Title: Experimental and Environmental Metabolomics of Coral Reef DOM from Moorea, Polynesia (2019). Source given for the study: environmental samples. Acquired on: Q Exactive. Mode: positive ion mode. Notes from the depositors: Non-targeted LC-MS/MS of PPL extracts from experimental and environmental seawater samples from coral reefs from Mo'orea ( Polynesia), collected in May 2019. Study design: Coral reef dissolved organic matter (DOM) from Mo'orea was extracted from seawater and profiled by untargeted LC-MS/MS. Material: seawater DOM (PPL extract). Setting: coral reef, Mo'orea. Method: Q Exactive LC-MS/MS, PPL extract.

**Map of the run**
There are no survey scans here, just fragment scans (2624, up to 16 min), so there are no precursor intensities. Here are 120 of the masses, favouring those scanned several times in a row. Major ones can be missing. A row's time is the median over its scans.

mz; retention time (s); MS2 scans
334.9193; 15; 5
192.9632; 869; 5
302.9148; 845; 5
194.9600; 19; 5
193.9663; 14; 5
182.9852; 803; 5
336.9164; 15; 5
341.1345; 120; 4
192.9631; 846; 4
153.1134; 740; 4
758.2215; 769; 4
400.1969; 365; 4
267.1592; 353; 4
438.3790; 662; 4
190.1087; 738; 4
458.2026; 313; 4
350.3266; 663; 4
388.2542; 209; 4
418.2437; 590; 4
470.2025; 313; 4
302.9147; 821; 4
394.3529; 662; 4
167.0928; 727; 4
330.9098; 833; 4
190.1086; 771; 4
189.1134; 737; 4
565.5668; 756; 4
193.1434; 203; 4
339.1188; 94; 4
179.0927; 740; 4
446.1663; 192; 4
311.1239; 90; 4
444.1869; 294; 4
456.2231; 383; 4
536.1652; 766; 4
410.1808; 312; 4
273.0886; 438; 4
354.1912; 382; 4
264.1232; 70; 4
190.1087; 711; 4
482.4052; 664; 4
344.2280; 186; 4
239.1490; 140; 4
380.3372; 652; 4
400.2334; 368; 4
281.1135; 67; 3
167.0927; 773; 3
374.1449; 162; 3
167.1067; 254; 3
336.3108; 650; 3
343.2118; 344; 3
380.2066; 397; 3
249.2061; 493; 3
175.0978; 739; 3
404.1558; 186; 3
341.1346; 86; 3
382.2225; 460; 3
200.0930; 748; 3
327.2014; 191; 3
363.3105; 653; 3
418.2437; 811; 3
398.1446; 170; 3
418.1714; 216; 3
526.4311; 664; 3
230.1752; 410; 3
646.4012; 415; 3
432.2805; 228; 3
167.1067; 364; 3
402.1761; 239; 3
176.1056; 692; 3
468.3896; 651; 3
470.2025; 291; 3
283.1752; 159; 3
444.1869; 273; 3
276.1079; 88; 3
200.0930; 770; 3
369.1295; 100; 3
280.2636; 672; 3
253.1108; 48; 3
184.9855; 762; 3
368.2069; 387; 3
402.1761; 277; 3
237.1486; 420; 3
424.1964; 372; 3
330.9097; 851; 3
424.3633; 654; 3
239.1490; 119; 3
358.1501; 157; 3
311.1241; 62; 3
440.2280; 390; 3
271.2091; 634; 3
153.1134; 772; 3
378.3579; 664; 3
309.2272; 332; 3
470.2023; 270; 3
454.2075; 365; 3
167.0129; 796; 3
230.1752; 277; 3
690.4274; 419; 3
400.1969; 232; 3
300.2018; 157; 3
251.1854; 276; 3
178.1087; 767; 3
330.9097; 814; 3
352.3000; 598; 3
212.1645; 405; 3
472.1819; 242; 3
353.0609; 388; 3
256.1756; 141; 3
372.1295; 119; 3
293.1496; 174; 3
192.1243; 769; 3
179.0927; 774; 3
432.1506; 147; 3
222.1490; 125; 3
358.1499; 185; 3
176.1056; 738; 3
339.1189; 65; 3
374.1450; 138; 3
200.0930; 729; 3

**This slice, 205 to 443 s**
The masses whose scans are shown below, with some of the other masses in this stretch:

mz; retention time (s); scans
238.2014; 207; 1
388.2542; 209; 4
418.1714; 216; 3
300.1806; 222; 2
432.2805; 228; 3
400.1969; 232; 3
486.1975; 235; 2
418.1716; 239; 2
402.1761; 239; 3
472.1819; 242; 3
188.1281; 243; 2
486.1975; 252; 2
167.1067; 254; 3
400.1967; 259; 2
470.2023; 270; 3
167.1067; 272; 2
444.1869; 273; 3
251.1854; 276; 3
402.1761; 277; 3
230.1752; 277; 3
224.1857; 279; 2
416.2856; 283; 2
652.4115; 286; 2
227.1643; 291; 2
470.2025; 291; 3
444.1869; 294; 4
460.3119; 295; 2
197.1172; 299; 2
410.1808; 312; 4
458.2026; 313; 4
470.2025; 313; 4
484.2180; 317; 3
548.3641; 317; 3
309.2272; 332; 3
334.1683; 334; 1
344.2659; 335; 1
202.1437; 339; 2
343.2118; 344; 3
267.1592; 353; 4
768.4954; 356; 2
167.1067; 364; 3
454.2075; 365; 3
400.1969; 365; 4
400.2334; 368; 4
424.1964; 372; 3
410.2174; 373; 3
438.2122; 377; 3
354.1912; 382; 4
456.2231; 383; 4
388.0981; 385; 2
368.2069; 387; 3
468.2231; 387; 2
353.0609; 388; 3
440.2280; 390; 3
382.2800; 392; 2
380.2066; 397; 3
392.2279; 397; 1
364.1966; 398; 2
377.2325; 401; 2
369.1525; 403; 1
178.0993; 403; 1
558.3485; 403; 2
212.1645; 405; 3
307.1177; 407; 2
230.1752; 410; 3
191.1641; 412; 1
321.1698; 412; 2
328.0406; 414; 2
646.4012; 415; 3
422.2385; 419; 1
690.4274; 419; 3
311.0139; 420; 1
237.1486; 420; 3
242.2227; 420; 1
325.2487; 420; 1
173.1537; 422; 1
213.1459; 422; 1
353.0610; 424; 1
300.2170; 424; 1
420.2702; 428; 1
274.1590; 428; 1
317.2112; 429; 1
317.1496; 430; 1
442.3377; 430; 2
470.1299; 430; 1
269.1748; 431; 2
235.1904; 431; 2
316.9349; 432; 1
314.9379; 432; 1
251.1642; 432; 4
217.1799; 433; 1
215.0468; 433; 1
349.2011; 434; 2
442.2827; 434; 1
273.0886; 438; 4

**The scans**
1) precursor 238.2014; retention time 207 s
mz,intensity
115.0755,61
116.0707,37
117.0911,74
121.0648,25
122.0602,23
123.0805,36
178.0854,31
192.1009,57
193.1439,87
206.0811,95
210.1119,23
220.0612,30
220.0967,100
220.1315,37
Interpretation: Losses from the precursor: C2H7N to 193.1439. Tentative composition C11H28NO4+. This scan alone may not settle the call.

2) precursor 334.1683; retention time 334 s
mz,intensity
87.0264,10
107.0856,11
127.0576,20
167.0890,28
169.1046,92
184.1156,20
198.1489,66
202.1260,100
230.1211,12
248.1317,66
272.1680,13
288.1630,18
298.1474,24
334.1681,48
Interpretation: Losses from the precursor: 2 H2O to 298.1474, CH2O2 to 288.1630, C5H8O4 to 202.1260. Fragments: 248.1317 C11H22NO3S+, 202.1260 C10H20NOS+, 198.1489 C11H20NO2+, 169.1046 C10H17S+. Likely formula C15H27NO5S ([M+H]+, ion C15H28NO5S+).

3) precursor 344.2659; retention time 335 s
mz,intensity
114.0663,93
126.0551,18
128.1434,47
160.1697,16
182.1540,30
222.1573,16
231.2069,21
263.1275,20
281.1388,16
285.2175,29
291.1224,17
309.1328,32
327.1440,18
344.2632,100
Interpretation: Low-mass fragments fit 160.1697 C9H22NO+, 128.1434 C8H18N+, 126.0551 C6H8NO2+, 114.0663 C4H8N3O+.

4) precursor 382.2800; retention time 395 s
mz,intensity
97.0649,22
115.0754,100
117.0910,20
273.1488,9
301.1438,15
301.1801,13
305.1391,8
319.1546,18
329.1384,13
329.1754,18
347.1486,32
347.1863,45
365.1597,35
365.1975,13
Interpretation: Fragments: 117.0910 C6H13O2+, 115.0754 C6H11O2+, 97.0649 C6H9O+. Likely formula C18H36O7 ([M+NH4]+, ion C18H40NO7+). Much of the strong signal is not assigned to this ion.

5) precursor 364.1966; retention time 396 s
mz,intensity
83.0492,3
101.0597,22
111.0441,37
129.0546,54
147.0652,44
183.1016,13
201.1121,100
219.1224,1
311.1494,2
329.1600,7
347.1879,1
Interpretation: Assigned ions: 201.1121 C10H17O4+, 147.0652 C6H11O4+, 129.0546 C6H9O3+. [M+NH4]+ of C16H26O8; a weak lead is 6-[4-(5-carboxypentanoyloxy)butoxy]-6-oxohexanoic acid, O=C(O)CCCCC(=O)OCCCCOC(=O)CCCCC(=O)O or something close to it. Likely class: Carboxylic acids and derivatives.
Structure candidates for C16H26O8 [M+NH4]+, most likely first:
  6-[4-(5-carboxypentanoyloxy)butoxy]-6-oxohexanoic acid, O=C(O)CCCCC(=O)OCCCCOC(=O)CCCCC(=O)O, p=41%
  6-[3-(5-carboxypentanoyloxy)butoxy]-6-oxohexanoic acid, CC(CCOC(=O)CCCCC(=O)O)OC(=O)CCCCC(=O)O, p=15%
  other, p=44%

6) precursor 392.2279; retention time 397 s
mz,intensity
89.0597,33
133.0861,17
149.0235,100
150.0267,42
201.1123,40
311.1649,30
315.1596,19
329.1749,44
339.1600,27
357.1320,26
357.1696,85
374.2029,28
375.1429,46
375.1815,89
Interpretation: Fragment formulas: 201.1123 C10H17O4+, 149.0235 C8H5O3+, 89.0597 C4H9O2+. Likely formula C18H30O8 ([M+NH4]+, ion C18H34NO8+). Much of the strong signal is not assigned to this ion.

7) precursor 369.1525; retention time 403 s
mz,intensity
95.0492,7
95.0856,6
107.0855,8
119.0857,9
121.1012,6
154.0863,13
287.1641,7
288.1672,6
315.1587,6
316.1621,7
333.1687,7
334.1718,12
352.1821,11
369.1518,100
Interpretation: Elutes with scan 5, and together they fit one molecule, C16H26O8, as [M+NH4]+ there and [M+Na]+ here. That would make the ion C16H26NaO8+.

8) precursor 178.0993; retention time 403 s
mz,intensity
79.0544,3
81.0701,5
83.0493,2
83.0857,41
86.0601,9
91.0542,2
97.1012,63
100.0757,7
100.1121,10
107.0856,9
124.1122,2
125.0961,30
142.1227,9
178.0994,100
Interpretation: Losses from the precursor: HCl to 142.1227. Assigned ions: 100.1121 C6H14N+, 97.1012 C7H13+, 83.0857 C6H11+. [M+H]+ of C8H16ClNO; best candidate, uncertain: 8-chlorooctanamide, NC(=O)CCCCCCCCl. Likely class: Fatty Acyls.
Structure candidates for C8H16ClNO [M+H]+, most likely first:
  8-chlorooctanamide, NC(=O)CCCCCCCCl, p=64%
  other, p=36%

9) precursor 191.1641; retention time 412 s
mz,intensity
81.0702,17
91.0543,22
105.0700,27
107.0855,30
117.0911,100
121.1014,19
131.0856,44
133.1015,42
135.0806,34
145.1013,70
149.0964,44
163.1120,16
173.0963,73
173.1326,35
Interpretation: Likely formula C10H22O3 ([M+H]+, ion C10H23O3+).

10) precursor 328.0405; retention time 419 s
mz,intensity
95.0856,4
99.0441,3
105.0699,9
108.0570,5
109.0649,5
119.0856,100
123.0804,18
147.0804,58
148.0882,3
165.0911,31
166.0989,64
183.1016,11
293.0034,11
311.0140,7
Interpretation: Losses from the precursor: H2O + NH3 to 293.0034. Candidate ion formulas, none certain: C14H15ClNO4S+, score 0.54. Top candidate: [M+H]+ of C14H14ClNO4S. Assuming C14H15ClNO4S+: fragments: 147.0804 C10H11O+, 119.0856 C9H11+.

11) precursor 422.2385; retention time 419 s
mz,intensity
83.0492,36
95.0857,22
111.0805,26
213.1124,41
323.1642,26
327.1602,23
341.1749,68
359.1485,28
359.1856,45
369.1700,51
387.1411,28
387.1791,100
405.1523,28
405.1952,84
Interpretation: Composition C19H36NO9+; not identified further. This scan alone may not settle the call. Much of the strong signal is not assigned to this ion.

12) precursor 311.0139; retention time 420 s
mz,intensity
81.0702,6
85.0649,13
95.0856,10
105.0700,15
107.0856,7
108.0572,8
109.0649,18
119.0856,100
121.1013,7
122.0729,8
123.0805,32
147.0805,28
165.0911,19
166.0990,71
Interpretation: Low-mass fragments fit 109.0649 C7H9O+, 107.0856 C8H11+, 105.0700 C8H9+, 95.0856 C7H11+, 85.0649 C5H9O+.

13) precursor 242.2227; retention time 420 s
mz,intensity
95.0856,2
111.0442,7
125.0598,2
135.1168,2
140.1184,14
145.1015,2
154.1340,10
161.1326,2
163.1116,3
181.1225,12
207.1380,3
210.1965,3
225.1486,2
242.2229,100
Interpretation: Losses from the precursor: CH4O to 210.1965. Likely formula C13H27N3O ([M+H]+, ion C13H28N3O+). This scan alone may not settle the call.

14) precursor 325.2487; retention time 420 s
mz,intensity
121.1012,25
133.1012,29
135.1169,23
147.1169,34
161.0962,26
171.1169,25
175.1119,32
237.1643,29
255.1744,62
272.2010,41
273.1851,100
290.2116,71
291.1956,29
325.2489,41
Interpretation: Losses from the precursor: H2O + NH3 to 290.2116. Likely formula C18H32N2O3 ([M+H]+, ion C18H33N2O3+). This scan alone may not settle the call.

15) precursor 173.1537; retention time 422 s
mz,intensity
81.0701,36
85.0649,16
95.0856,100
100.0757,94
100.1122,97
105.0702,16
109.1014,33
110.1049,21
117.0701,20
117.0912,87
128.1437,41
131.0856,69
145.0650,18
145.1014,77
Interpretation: Losses from the precursor: C4H8 to 117.0912. Low-mass fragments fit 128.1437 C8H18N+, 117.0912 C6H13O2+, 100.1122 C6H14N+, 100.0757 C5H10NO+, 85.0649 C5H9O+.

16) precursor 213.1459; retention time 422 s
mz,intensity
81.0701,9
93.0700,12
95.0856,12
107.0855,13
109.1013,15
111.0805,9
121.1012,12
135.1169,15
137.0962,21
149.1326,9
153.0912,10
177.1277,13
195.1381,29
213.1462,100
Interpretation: Tentative composition C10H22NaO3+. This ion alone may not settle the call.

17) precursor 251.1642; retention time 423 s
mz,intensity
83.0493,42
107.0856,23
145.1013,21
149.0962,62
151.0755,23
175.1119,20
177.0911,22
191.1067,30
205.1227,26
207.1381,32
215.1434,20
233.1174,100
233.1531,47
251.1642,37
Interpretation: Losses from the precursor: H2O to 233.1531, 2 H2O to 215.1434, C2H6O to 205.1227. Assigned product ions: 233.1531 C15H21O2+, 207.1381 C13H19O2+, 149.0962 C10H13O+, 83.0493 C5H7O+. Likely formula C15H22O3 ([M+H]+, ion C15H23O3+).

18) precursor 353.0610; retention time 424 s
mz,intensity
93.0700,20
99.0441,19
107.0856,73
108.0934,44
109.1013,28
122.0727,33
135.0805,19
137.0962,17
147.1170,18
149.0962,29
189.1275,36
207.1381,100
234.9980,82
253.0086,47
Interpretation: Low-mass fragments fit 149.0962 C10H13O+, 135.0805 C9H11O+, 109.1013 C8H13+, 107.0856 C8H11+, 93.0700 C7H9+.

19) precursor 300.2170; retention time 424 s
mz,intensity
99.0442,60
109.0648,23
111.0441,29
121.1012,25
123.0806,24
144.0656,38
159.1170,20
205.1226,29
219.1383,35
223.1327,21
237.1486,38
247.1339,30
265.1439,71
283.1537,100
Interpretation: Tentative composition C16H30NO4+. This scan alone may not settle the call.

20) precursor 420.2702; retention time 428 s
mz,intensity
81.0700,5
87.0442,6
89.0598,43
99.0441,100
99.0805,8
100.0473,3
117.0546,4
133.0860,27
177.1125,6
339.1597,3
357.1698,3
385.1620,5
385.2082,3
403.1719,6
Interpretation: Low-mass fragments fit 133.0860 C6H13O3+, 99.0805 C6H11O+, 99.0441 C5H7O2+, 89.0598 C4H9O2+, 87.0442 C4H7O2+. Often a marker: 133.0860 (polyethylene glycol unit), 89.0598 (polyethylene glycol unit); isomers are possible. Candidate ion formulas, none certain: C19H38N3O7+, score 0.08.

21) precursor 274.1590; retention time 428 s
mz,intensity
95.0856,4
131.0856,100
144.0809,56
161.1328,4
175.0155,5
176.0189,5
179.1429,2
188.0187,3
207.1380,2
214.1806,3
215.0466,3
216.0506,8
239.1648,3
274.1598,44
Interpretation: Peaks explained: 144.0809 C10H10N+, 131.0856 C10H11+. Likely formula C20H19N ([M+H]+, ion C20H20N+).

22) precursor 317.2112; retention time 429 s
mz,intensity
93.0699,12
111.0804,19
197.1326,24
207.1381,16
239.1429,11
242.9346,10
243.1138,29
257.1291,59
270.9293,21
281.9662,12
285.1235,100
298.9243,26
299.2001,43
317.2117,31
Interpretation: Losses from the precursor: H2O to 299.2001. Fragments: 299.2001 C20H27O2+, 239.1429 C17H19O+, 207.1381 C13H19O2+, 197.1326 C15H17+, 111.0804 C7H11O+, 93.0699 C7H9+. Composition C20H29O3+; not identified further. Much of the strong signal is not assigned to this ion.

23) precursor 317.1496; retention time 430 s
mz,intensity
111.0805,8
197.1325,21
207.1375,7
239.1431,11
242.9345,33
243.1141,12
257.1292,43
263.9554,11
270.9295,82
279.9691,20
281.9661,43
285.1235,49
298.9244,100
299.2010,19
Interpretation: Losses from the precursor: CH4O to 285.1235, C2H4O2 to 257.1292. Composition C17H21N2O4+; not identified further. This scan alone may not settle the call. Much of the strong signal is not assigned to this ion.

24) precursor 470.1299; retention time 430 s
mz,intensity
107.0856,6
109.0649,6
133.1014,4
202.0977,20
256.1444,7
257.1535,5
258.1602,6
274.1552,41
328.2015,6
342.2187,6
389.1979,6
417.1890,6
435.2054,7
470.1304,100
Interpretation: Low-mass fragments fit 133.1014 C10H13+, 109.0649 C7H9O+, 107.0856 C8H11+.

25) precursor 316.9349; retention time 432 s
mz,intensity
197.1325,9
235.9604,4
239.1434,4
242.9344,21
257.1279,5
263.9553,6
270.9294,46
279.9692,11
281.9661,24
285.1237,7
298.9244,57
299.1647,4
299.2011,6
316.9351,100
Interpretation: Losses from the precursor: H2O to 298.9244, CH2O2 to 270.9294, C2H2O3 to 242.9344. Tentative composition C13H6Cl3O3+. The selected precursor is its M+2 isotope peak.

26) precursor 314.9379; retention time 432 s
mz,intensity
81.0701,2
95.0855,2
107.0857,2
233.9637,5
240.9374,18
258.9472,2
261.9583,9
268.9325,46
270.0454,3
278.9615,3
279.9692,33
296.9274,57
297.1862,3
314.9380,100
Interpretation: Losses from the precursor: H2O to 296.9274, CH2O2 to 268.9325, C2H2O3 to 240.9374. Peaks explained: 296.9274 C13H4Cl3O2+, 278.9615 C13H5Cl2O3+, 268.9325 C12H4Cl3O+, 258.9472 C11H6Cl3O+, 240.9374 C11H4Cl3+. Likely formula C13H5Cl3O3 ([M+H]+, ion C13H6Cl3O3+).

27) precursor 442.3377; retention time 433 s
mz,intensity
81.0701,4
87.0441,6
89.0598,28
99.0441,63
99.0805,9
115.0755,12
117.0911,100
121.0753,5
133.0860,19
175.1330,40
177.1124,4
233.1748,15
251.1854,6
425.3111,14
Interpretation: Losses from the precursor: NH3 to 425.3111. Fragment formulas: 175.1330 C9H19O3+, 117.0911 C6H13O2+, 99.0441 C5H7O2+, 89.0598 C4H9O2+. [M+NH4]+ of C21H44O8; a weak lead is PPG (7), CC(O)COC(C)COC(C)COC(C)COC(C)COC(C)COC(C)CO or something close to it.

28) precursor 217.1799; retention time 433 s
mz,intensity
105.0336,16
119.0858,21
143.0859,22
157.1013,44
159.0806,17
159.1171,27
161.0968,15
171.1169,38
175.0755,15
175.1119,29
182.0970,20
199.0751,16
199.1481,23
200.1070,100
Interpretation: Likely formula C12H24O3 ([M+H]+, ion C12H25O3+). Much of the strong signal is not assigned to this ion.

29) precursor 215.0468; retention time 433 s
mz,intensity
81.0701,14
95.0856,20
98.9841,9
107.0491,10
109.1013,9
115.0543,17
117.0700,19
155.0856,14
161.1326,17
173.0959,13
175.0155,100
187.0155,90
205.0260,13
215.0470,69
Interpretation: Losses from the precursor: C2H4 to 187.0155, H3PO4 to 117.0700. Fragment formulas: 187.0155 C7H8O4P+, 175.0155 C6H8O4P+, 117.0700 C9H9+, 115.0543 C9H7+, 95.0856 C7H11+, 81.0701 C6H9+. Likely formula C9H11O4P ([M+H]+, ion C9H12O4P+).

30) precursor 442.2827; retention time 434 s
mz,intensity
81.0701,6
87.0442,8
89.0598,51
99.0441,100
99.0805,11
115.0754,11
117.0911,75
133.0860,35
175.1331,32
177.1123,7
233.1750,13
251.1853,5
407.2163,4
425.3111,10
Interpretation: Low-mass fragments fit 133.0860 C6H13O3+, 117.0911 C6H13O2+, 99.0805 C6H11O+, 99.0441 C5H7O2+, 89.0598 C4H9O2+. Often a marker: 133.0860 (polyethylene glycol unit), 89.0598 (polyethylene glycol unit); isomers are possible.

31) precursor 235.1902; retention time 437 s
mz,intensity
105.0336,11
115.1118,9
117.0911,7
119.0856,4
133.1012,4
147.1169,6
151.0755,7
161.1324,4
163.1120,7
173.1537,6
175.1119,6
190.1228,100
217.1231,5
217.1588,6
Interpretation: Composition C12H27O4+; not identified further. This scan alone may not settle the call. Much of the strong signal is not assigned to this ion.

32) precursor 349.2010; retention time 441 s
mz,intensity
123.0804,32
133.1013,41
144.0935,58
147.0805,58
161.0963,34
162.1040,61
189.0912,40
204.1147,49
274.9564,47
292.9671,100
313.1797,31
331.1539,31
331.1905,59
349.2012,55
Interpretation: Losses from the precursor: H2O to 331.1905, 2 H2O to 313.1797. Assigned product ions: 331.1905 C20H27O4+, 147.0805 C10H11O+, 133.1013 C10H13+. Likely formula C20H28O5 ([M+H]+, ion C20H29O5+).

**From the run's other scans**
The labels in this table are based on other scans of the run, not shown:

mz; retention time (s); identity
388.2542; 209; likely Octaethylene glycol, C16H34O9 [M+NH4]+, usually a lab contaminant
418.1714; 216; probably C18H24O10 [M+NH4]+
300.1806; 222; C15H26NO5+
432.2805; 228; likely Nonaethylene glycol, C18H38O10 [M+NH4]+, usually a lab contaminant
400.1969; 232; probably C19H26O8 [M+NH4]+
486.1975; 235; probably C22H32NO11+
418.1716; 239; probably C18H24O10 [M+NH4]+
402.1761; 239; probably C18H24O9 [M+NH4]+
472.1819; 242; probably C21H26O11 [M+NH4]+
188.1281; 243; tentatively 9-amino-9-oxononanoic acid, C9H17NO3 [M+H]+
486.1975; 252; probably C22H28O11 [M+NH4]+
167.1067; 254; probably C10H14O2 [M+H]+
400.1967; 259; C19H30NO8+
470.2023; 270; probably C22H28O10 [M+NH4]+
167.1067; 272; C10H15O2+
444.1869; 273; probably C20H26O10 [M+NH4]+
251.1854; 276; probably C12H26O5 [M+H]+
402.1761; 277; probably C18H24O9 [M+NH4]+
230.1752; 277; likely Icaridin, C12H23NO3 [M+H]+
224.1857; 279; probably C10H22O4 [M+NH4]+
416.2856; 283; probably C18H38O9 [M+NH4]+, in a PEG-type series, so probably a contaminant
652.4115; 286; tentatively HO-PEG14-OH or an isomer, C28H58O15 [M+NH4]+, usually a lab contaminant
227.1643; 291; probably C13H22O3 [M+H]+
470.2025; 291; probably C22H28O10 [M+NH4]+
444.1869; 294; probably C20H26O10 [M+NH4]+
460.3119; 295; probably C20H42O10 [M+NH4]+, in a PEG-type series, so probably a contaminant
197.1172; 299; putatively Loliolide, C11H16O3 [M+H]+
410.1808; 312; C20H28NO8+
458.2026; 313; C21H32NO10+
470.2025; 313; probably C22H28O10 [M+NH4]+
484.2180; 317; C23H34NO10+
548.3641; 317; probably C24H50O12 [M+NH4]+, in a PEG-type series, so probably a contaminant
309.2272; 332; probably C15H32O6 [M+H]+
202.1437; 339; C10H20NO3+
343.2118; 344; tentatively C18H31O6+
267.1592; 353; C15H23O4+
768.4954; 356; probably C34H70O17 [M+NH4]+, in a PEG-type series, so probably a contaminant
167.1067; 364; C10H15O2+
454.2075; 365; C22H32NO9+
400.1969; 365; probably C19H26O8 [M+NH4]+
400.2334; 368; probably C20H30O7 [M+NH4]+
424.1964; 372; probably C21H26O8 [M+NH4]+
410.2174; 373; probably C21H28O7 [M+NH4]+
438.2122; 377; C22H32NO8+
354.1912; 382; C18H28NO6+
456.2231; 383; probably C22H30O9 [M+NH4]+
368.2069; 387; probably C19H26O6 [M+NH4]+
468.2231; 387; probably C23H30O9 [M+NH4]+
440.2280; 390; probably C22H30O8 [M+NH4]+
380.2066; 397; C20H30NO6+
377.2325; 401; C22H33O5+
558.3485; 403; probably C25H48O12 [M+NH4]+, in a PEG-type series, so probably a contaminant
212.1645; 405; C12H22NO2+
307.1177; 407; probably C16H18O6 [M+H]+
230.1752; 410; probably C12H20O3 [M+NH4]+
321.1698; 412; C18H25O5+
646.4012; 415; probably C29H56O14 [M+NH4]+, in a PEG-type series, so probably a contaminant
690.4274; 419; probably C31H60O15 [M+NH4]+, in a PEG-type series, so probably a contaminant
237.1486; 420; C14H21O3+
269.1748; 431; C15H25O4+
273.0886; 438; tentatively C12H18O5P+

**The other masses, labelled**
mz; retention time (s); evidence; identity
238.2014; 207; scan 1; tentatively C11H28NO4+
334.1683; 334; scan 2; probably C15H27NO5S [M+H]+
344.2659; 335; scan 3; unlabelled
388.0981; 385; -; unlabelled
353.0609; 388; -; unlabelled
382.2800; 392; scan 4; probably C18H36O7 [M+NH4]+ (the spectrum may be mixed)
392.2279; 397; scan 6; probably C18H30O8 [M+NH4]+ (the spectrum may be mixed)
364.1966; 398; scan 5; tentatively 6-[4-(5-carboxypentanoyloxy)butoxy]-6-oxohexanoic acid or an isomer, C16H26O8 [M+NH4]+, usually a lab contaminant
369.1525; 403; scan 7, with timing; probably [M+Na]+ of the molecule that gives 364.1966 (C16H26O8), usually a lab contaminant
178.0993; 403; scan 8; tentatively 8-chlorooctanamide, C8H16ClNO [M+H]+
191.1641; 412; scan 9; probably C10H22O3 [M+H]+
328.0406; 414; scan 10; unlabelled
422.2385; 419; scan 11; probably C19H36NO9+ (the spectrum may be mixed)
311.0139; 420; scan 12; unlabelled
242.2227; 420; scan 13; probably C13H27N3O [M+H]+
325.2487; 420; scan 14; probably C18H32N2O3 [M+H]+
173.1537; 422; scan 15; unlabelled
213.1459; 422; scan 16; tentatively C10H22NaO3+
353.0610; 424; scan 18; unlabelled
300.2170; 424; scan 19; tentatively C16H30NO4+
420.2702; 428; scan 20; unlabelled
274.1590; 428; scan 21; probably C20H19N [M+H]+
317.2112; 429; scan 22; probably C20H29O3+ (the spectrum may be mixed)
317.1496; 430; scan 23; probably C17H21N2O4+ (the spectrum may be mixed)
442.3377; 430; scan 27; tentatively PPG (7) or an isomer, C21H44O8 [M+NH4]+, usually a lab contaminant
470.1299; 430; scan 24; unlabelled
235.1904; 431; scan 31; probably C12H27O4+ (the spectrum may be mixed)
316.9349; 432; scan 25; perhaps an isotope peak of C13H6Cl3O3+
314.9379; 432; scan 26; probably C13H5Cl3O3 [M+H]+
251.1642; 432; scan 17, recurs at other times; probably C15H22O3 [M+H]+ (perhaps background, or a peak's tail)
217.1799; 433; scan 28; probably C12H24O3 [M+H]+ (the spectrum may be mixed)
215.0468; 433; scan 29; probably C9H11O4P [M+H]+
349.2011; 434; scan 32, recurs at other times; probably C20H28O5 [M+H]+ (perhaps background, or a peak's tail)
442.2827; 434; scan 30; unlabelled

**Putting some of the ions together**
- At 398 s, 2 masses probably come from one molecule, tentatively 6-[4-(5-carboxypentanoyloxy)butoxy]-6-oxohexanoic acid or an isomer (C16H26O8), usually a lab contaminant: 364.1966 [M+NH4]+ and 369.1525 [M+Na]+.